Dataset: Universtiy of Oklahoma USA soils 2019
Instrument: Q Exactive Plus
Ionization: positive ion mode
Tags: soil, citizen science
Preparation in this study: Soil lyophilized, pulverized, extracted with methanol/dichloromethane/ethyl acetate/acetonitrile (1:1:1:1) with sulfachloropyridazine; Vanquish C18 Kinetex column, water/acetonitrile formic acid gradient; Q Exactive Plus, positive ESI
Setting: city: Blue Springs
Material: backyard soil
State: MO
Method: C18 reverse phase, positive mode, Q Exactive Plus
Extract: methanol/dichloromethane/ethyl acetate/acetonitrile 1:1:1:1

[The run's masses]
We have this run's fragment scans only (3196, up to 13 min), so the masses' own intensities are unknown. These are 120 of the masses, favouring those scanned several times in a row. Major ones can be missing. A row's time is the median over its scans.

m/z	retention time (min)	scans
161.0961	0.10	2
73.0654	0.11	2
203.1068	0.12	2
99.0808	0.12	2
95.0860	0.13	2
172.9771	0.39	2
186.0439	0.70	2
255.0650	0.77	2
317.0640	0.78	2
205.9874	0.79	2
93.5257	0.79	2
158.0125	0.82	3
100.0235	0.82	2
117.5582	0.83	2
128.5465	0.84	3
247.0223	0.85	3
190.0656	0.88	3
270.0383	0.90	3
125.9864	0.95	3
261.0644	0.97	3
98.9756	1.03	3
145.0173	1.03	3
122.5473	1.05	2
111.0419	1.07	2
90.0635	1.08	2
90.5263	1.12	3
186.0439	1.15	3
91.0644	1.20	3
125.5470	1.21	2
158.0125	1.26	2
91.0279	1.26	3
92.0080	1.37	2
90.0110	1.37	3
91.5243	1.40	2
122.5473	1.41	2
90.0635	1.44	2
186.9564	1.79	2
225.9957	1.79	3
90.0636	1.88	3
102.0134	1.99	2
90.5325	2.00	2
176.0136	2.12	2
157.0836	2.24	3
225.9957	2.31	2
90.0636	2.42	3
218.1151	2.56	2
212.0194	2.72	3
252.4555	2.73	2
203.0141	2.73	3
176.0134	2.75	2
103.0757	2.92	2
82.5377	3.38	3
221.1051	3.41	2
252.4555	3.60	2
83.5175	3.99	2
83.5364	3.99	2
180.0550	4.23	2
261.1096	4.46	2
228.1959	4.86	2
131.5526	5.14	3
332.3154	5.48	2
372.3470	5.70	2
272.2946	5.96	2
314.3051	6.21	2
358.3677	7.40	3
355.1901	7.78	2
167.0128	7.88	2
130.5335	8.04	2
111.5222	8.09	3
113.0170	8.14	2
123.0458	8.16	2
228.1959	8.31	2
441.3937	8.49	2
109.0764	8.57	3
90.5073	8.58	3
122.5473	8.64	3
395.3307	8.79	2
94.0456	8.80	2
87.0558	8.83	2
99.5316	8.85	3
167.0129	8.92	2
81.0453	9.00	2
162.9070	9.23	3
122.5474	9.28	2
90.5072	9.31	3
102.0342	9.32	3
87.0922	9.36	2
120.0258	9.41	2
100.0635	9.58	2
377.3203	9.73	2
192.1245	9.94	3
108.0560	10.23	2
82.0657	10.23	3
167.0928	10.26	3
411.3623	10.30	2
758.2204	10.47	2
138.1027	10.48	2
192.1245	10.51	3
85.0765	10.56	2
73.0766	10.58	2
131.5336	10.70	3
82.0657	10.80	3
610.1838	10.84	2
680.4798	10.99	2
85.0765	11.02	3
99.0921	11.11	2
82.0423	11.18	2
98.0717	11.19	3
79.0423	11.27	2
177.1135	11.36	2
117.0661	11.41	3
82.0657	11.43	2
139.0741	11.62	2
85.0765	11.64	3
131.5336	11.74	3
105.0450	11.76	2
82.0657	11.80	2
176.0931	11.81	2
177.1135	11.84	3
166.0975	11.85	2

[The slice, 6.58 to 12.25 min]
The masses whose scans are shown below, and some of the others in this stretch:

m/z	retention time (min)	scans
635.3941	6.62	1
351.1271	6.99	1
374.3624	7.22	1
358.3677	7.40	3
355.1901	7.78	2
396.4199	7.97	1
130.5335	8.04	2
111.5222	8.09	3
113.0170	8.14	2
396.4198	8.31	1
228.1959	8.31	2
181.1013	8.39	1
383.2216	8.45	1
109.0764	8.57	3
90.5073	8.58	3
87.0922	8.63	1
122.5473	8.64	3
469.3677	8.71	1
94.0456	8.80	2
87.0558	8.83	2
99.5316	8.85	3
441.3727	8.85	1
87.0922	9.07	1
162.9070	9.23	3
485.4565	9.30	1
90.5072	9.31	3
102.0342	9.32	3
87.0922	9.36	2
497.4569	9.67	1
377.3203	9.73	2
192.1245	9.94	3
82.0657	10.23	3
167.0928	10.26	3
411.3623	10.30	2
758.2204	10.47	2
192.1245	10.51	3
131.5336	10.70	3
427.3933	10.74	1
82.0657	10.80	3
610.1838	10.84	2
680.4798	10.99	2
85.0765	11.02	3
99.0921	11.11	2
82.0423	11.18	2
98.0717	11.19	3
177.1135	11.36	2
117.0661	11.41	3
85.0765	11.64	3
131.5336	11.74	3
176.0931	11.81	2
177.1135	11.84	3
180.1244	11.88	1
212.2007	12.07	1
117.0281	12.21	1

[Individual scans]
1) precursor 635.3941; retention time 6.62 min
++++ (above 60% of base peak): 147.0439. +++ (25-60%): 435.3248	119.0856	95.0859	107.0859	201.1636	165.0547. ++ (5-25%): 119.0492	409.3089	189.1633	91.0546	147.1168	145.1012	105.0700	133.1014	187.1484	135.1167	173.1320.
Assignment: C39H55O7+; most likely C39H54O7 as [M+H]+. No structure assigned.
Fragment ions:
  435.3248 C30H43O2+
  201.1636 C15H21+
  189.1633 C14H21+
  187.1484 C14H19+
  173.1320 C13H17+
  165.0547 C9H9O3+
  147.1168 C11H15+
  147.0439 C9H7O2+
  145.1012 C11H13+
  135.1167 C10H15+
  133.1014 C10H13+
  119.0856 C9H11+
  119.0492 C8H7O+
  107.0859 C8H11+
  105.0700 C8H9+
  95.0859 C7H11+
  91.0546 C7H7+

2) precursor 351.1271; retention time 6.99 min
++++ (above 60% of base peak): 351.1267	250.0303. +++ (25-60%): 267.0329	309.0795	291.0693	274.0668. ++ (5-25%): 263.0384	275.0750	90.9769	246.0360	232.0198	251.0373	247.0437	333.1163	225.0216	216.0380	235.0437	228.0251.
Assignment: [M+H]+ of C13H17F3N4O4, probably Prodiamine, CCCN(CCC)c1c([N+](=O)[O-])cc(C(F)(F)F)c(N)c1[N+](=O)[O-]. Likely class: Benzene and substituted derivatives.
Possible structures for C13H17F3N4O4 [M+H]+ (probability):
  Prodiamine, CCCN(CCC)c1c([N+](=O)[O-])cc(C(F)(F)F)c(N)c1[N+](=O)[O-] 0.82
  CCCN(CCC)c1cc([N+](=O)[O-])c([N+](=O)[O-])c(C(F)(F)F)c1N 0.03
  CCCN(CCC)c1c(C(F)(F)F)cc([N+](=O)[O-])c(N)c1[N+](=O)[O-] 0.03
  none of these 0.12
Fragment ions:
  351.1267 C13H18F3N4O4+ (precursor)
  333.1163 C13H16F3N4O3+ (loss of H2O)
  291.0693 C10H10F3N4O3+ (loss of C3H8O)
  275.0750 C10H10F3N4O2+ (loss of C3H8O2)
  274.0668 C10H9F3N4O2+•
  267.0329 C7H6F3N4O4+ (loss of C6H12)
  263.0384 C8H6F3N4O3+ (loss of C5H12O)
  250.0303 C7H5F3N4O3+•
  247.0437 C8H6F3N4O2+
  246.0360 C8H5F3N4O2+•
  232.0198 C7H3F3N4O2+•

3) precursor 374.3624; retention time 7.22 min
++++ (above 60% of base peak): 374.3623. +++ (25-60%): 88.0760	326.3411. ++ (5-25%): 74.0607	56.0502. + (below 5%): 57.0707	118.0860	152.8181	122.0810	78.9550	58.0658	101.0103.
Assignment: [M+H]+ of C22H47NO3; a weak lead is N,N-bis(2-hydroxyethyl)octadecan-1-amine oxide, CCCCCCCCCCCCCCCCCC[N+]([O-])(CCO)CCO or something close to it. Likely class: Organonitrogen compounds.
Fragment ions:
  374.3623 C22H48NO3+ (precursor)
  326.3411 C21H44NO+ (loss of CH4O2)
  122.0810 C4H12NO3+
  118.0860 C5H12NO2+
  88.0760 C4H10NO+
  74.0607 C3H8NO+
  58.0658 C3H8N+
  57.0707 C4H9+
  56.0502 C3H6N+

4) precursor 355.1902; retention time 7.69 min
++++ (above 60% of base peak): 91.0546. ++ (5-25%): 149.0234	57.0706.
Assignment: [M+H]+ of C22H26O4; a weak lead is 2-O-benzyl 1-O-heptyl benzene-1,2-dicarboxylate, CCCCCCCOC(=O)c1ccccc1C(=O)OCc1ccccc1 or something close to it. Likely class: Benzene and substituted derivatives.
Fragment ions:
  149.0234 C8H5O3+
  91.0546 C7H7+
  57.0706 C4H9+

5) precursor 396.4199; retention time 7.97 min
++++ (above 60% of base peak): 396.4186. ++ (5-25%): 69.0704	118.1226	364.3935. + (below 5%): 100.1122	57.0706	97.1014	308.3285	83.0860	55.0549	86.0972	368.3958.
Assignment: C26H54NO+; most likely C26H53NO as [M+H]+. No structure assigned.
Fragment ions:
  396.4186 C26H54NO+ (precursor)
  364.3935 C25H50N+ (loss of CH4O)
  118.1226 C6H16NO+
  100.1122 C6H14N+
  97.1014 C7H13+
  86.0972 C5H12N+
  83.0860 C6H11+
  69.0704 C5H9+
  57.0706 C4H9+
  55.0549 C4H7+

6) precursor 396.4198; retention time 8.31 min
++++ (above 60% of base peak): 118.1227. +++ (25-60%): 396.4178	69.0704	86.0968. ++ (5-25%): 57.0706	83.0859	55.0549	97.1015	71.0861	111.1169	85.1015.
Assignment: C26H54NO+; most likely C26H53NO as [M+H]+. No structure assigned. Likely class: Prenol lipids.
Fragment ions:
  396.4178 C26H54NO+ (precursor)
  118.1227 C6H16NO+
  111.1169 C8H15+
  97.1015 C7H13+
  86.0968 C5H12N+
  85.1015 C6H13+
  83.0859 C6H11+
  71.0861 C5H11+
  69.0704 C5H9+
  57.0706 C4H9+
  55.0549 C4H7+

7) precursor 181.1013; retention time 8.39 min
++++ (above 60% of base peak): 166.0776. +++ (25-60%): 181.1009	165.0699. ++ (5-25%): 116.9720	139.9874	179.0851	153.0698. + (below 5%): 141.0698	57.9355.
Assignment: Composition C14H13+; not identified further.
Fragment ions:
  181.1009 C14H13+ (precursor)
  166.0776 C13H10+•
  165.0699 C13H9+ (loss of CH4)
  153.0698 C12H9+ (loss of C2H4)
  141.0698 C11H9+ (loss of C3H4)

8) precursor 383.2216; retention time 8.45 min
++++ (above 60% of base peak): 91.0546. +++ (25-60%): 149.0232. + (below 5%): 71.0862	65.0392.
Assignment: C24H31O4+; most likely C24H30O4 as [M+H]+. No structure assigned. Likely class: Benzene and substituted derivatives.
Possible structures for C24H30O4 [M+H]+ (probability):
  2-O-benzyl 1-O-nonyl benzene-1,2-dicarboxylate, CCCCCCCCCOC(=O)c1ccccc1C(=O)OCc1ccccc1 0.48
  2-O-benzyl 1-O-(7-methyloctyl) benzene-1,2-dicarboxylate, CC(C)CCCCCCOC(=O)c1ccccc1C(=O)OCc1ccccc1 0.06
  none of these 0.46
Fragment ions:
  149.0232 C8H5O3+
  91.0546 C7H7+

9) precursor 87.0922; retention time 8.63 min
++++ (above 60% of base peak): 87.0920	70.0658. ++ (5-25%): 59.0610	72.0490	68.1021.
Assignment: C4H11N2+; most likely C4H10N2 as [M+H]+. No structure assigned.
Possible structures for C4H10N2 [M+H]+ (probability):
  Piperazine, C1CNCCN1 0.33
  pyrrolidin-3-amine, NC1CCNC1 0.20
  none of these 0.47
Fragment ions:
  87.0920 C4H11N2+ (precursor)
  70.0658 C4H8N+ (loss of NH3)
  59.0610 C2H7N2+ (loss of C2H4)

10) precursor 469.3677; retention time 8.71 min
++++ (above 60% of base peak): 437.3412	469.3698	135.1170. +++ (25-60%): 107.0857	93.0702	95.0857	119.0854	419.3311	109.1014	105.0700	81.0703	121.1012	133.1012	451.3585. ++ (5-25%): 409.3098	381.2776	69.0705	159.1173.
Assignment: Composition C31H49O3+; not identified further.
Fragment ions:
  469.3698 C31H49O3+ (precursor)
  451.3585 C31H47O2+ (loss of H2O)
  437.3412 C30H45O2+ (loss of CH4O)
  419.3311 C30H43O+
  409.3098 C28H41O2+ (loss of C3H8O)
  159.1173 C12H15+
  135.1170 C10H15+
  133.1012 C10H13+
  121.1012 C9H13+
  119.0854 C9H11+
  109.1014 C8H13+
  107.0857 C8H11+
  105.0700 C8H9+
  95.0857 C7H11+
  93.0702 C7H9+
  81.0703 C6H9+
  69.0705 C5H9+

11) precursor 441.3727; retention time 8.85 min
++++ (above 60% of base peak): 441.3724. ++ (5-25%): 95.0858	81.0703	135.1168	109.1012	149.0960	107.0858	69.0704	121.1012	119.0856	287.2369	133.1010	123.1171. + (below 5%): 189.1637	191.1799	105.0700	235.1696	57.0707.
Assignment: Level 3: C30H48O2 | [M+H]+ | 11-oxo-alpha-amyrin or isomer | CC1CCC2(C)CCC3(C)C(=CC(=O)C4C5(C)CCC(O)C(C)(C)C5CCC43C)C2C1C. Class: Lipids and lipid-like molecules / Prenol lipids.
Fragment ions:
  441.3724 C30H49O2+ (precursor)
  287.2369 C20H31O+
  235.1696 C15H23O2+
  191.1799 C14H23+
  189.1637 C14H21+
  149.0960 C10H13O+
  135.1168 C10H15+
  133.1010 C10H13+
  123.1171 C9H15+
  121.1012 C9H13+
  119.0856 C9H11+
  109.1012 C8H13+
  107.0858 C8H11+
  105.0700 C8H9+
  95.0858 C7H11+
  81.0703 C6H9+
  69.0704 C5H9+
  57.0707 C4H9+

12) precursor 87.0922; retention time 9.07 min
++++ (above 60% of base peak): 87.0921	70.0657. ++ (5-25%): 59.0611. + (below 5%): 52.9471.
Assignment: C4H11N2+; most likely C4H10N2 as [M+H]+. No structure assigned.
Possible structures for C4H10N2 [M+H]+ (probability):
  Piperazine, C1CNCCN1 0.34
  pyrrolidin-3-amine, NC1CCNC1 0.20
  none of these 0.46
Fragment ions:
  87.0921 C4H11N2+ (precursor)
  70.0657 C4H8N+ (loss of NH3)
  59.0611 C2H7N2+ (loss of C2H4)

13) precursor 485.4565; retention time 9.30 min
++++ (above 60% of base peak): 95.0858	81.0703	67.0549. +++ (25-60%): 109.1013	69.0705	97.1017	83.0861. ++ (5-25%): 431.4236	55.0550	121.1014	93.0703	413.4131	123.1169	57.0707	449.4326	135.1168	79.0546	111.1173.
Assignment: C30H61O4+; most likely C30H60O4 as [M+H]+. No structure assigned.
Possible structures for C30H60O4 [M+H]+ (probability):
  2-[1,2,2-tris(2-hydroxyethyl)cyclodocosyl]ethanol, OCCC1(CCO)CCCCCCCCCCCCCCCCCCCCC1(CCO)CCO 0.26
  [1,2,2-tris(hydroxymethyl)cyclohexacosyl]methanol, OCC1(CO)CCCCCCCCCCCCCCCCCCCCCCCCC1(CO)CO 0.05
  cyclotriacontane-1,1,2,2-tetrol, OC1(O)CCCCCCCCCCCCCCCCCCCCCCCCCCCCC1(O)O 0.05
  none of these 0.64
Fragment ions:
  413.4131 C30H53+
  135.1168 C10H15+
  123.1169 C9H15+
  121.1014 C9H13+
  111.1173 C8H15+
  109.1013 C8H13+
  97.1017 C7H13+
  95.0858 C7H11+
  93.0703 C7H9+
  83.0861 C6H11+
  81.0703 C6H9+
  79.0546 C6H7+
  69.0705 C5H9+
  67.0549 C5H7+
  57.0707 C4H9+
  55.0550 C4H7+

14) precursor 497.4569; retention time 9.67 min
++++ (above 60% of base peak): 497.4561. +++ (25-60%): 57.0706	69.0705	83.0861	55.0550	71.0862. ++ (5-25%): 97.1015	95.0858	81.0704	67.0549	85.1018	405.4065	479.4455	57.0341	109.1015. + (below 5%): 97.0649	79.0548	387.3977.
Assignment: Composition C31H61O4+; not identified further.
Fragment ions:
  497.4561 C31H61O4+ (precursor)
  479.4455 C31H59O3+ (loss of H2O)
  387.3977 C28H51+
  109.1015 C8H13+
  97.1015 C7H13+
  97.0649 C6H9O+
  95.0858 C7H11+
  85.1018 C6H13+
  83.0861 C6H11+
  81.0704 C6H9+
  79.0548 C6H7+
  71.0862 C5H11+
  69.0705 C5H9+
  67.0549 C5H7+
  57.0706 C4H9+
  57.0341 C3H5O+
  55.0550 C4H7+

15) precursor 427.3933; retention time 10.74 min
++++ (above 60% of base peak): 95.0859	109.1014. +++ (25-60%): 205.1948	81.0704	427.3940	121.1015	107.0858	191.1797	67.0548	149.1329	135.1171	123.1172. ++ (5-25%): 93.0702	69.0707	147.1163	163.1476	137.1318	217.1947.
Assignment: Composition C30H51O+; not identified further. This ion alone may not settle the call.
Fragment ions:
  427.3940 C30H51O+ (precursor)
  217.1947 C16H25+
  205.1948 C15H25+
  191.1797 C14H23+
  163.1476 C12H19+
  149.1329 C11H17+
  147.1163 C11H15+
  135.1171 C10H15+
  123.1172 C9H15+
  121.1015 C9H13+
  109.1014 C8H13+
  107.0858 C8H11+
  95.0859 C7H11+
  93.0702 C7H9+
  81.0704 C6H9+
  69.0707 C5H9+
  67.0548 C5H7+

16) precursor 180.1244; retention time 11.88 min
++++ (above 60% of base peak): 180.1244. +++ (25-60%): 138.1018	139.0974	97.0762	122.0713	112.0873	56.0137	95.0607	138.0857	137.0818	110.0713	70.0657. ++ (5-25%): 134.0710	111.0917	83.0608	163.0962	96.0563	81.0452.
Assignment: Composition C8H14N5+; not identified further.
Fragment ions:
  180.1244 C8H14N5+ (precursor)
  139.0974 C6H11N4+ (loss of C2H3N)
  137.0818 C6H9N4+ (loss of C2H5N)
  134.0710 C7H8N3+ (loss of CH6N2)
  122.0713 C6H8N3+ (loss of C2H6N2)
  112.0873 C5H10N3+ (loss of C3H4N2)
  111.0917 C6H11N2+ (loss of C2H3N3)
  110.0713 C5H8N3+ (loss of C3H6N2)
  97.0762 C5H9N2+ (loss of C3H5N3)
  96.0563 C4H6N3+ (loss of C4H8N2)
  95.0607 C5H7N2+ (loss of C3H7N3)
  83.0608 C4H7N2+ (loss of C4H7N3)
  81.0452 C4H5N2+ (loss of C4H9N3)
  70.0657 C4H8N+

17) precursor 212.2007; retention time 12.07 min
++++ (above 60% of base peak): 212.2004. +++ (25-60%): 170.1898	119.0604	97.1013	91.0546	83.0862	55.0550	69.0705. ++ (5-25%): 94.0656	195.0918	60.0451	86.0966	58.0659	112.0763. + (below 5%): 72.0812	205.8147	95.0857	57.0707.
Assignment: Composition C13H26NO+; not identified further.
Possible structures for C13H25NO [M+H]+ (probability):
  N-[(E)-undec-2-enyl]acetamide, CCCCCCCCC=CCNC(C)=O 0.13
  none of these 0.87
Fragment ions:
  212.2004 C13H26NO+ (precursor)
  170.1898 C11H24N+ (loss of C2H2O)
  112.0763 C6H10NO+
  97.1013 C7H13+
  95.0857 C7H11+
  94.0656 C6H8N+
  91.0546 C7H7+
  86.0966 C5H12N+
  83.0862 C6H11+
  72.0812 C4H10N+
  69.0705 C5H9+
  60.0451 C2H6NO+
  58.0659 C3H8N+
  57.0707 C4H9+
  55.0550 C4H7+

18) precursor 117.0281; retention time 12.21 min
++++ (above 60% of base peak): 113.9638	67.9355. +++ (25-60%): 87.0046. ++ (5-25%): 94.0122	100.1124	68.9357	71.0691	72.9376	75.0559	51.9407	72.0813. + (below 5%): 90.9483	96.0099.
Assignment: Unknown.

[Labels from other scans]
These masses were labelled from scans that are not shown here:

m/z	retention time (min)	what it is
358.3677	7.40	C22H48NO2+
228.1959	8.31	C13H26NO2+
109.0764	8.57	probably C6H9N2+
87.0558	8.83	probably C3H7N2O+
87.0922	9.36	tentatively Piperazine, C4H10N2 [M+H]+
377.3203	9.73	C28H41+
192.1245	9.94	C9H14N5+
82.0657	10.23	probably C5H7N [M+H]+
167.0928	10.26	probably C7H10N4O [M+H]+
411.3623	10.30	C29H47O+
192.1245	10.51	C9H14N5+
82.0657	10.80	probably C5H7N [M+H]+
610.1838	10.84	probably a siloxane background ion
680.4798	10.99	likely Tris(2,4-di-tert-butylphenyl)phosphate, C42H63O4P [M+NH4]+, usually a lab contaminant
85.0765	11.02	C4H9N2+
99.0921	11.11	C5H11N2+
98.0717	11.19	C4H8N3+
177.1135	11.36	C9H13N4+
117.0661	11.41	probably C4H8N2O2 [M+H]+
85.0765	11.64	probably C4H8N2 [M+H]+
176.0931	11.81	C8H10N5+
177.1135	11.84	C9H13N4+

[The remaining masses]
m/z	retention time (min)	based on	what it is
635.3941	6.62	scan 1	probably C39H54O7 [M+H]+
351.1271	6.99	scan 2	likely Prodiamine, C13H17F3N4O4 [M+H]+
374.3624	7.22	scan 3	tentatively N,N-bis(2-hydroxyethyl)octadecan-1-amine oxide or an isomer, C22H47NO3 [M+H]+, usually a lab contaminant
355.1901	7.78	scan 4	tentatively 2-O-benzyl 1-O-heptyl benzene-1,2-dicarboxylate or an isomer, C22H26O4 [M+H]+
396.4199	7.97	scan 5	probably C26H53NO [M+H]+
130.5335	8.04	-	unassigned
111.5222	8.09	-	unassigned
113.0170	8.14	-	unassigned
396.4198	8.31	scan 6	probably C26H53NO [M+H]+
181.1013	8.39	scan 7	C14H13+
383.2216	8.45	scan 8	probably C24H30O4 [M+H]+
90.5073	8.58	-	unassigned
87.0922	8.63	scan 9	probably C4H10N2 [M+H]+
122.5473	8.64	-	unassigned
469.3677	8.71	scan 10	C31H49O3+
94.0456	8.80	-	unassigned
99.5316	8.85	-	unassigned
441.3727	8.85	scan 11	tentatively 11-oxo-alpha-amyrin or an isomer, C30H48O2 [M+H]+
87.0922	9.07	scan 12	probably C4H10N2 [M+H]+
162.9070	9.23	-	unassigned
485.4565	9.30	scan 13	probably C30H60O4 [M+H]+
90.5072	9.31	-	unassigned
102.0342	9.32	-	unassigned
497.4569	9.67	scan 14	C31H61O4+
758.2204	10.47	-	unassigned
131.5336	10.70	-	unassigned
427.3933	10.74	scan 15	probably C30H51O+
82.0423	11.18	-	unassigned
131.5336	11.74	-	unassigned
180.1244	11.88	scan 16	C8H14N5+
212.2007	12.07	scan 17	C13H26NO+
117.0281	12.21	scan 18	unassigned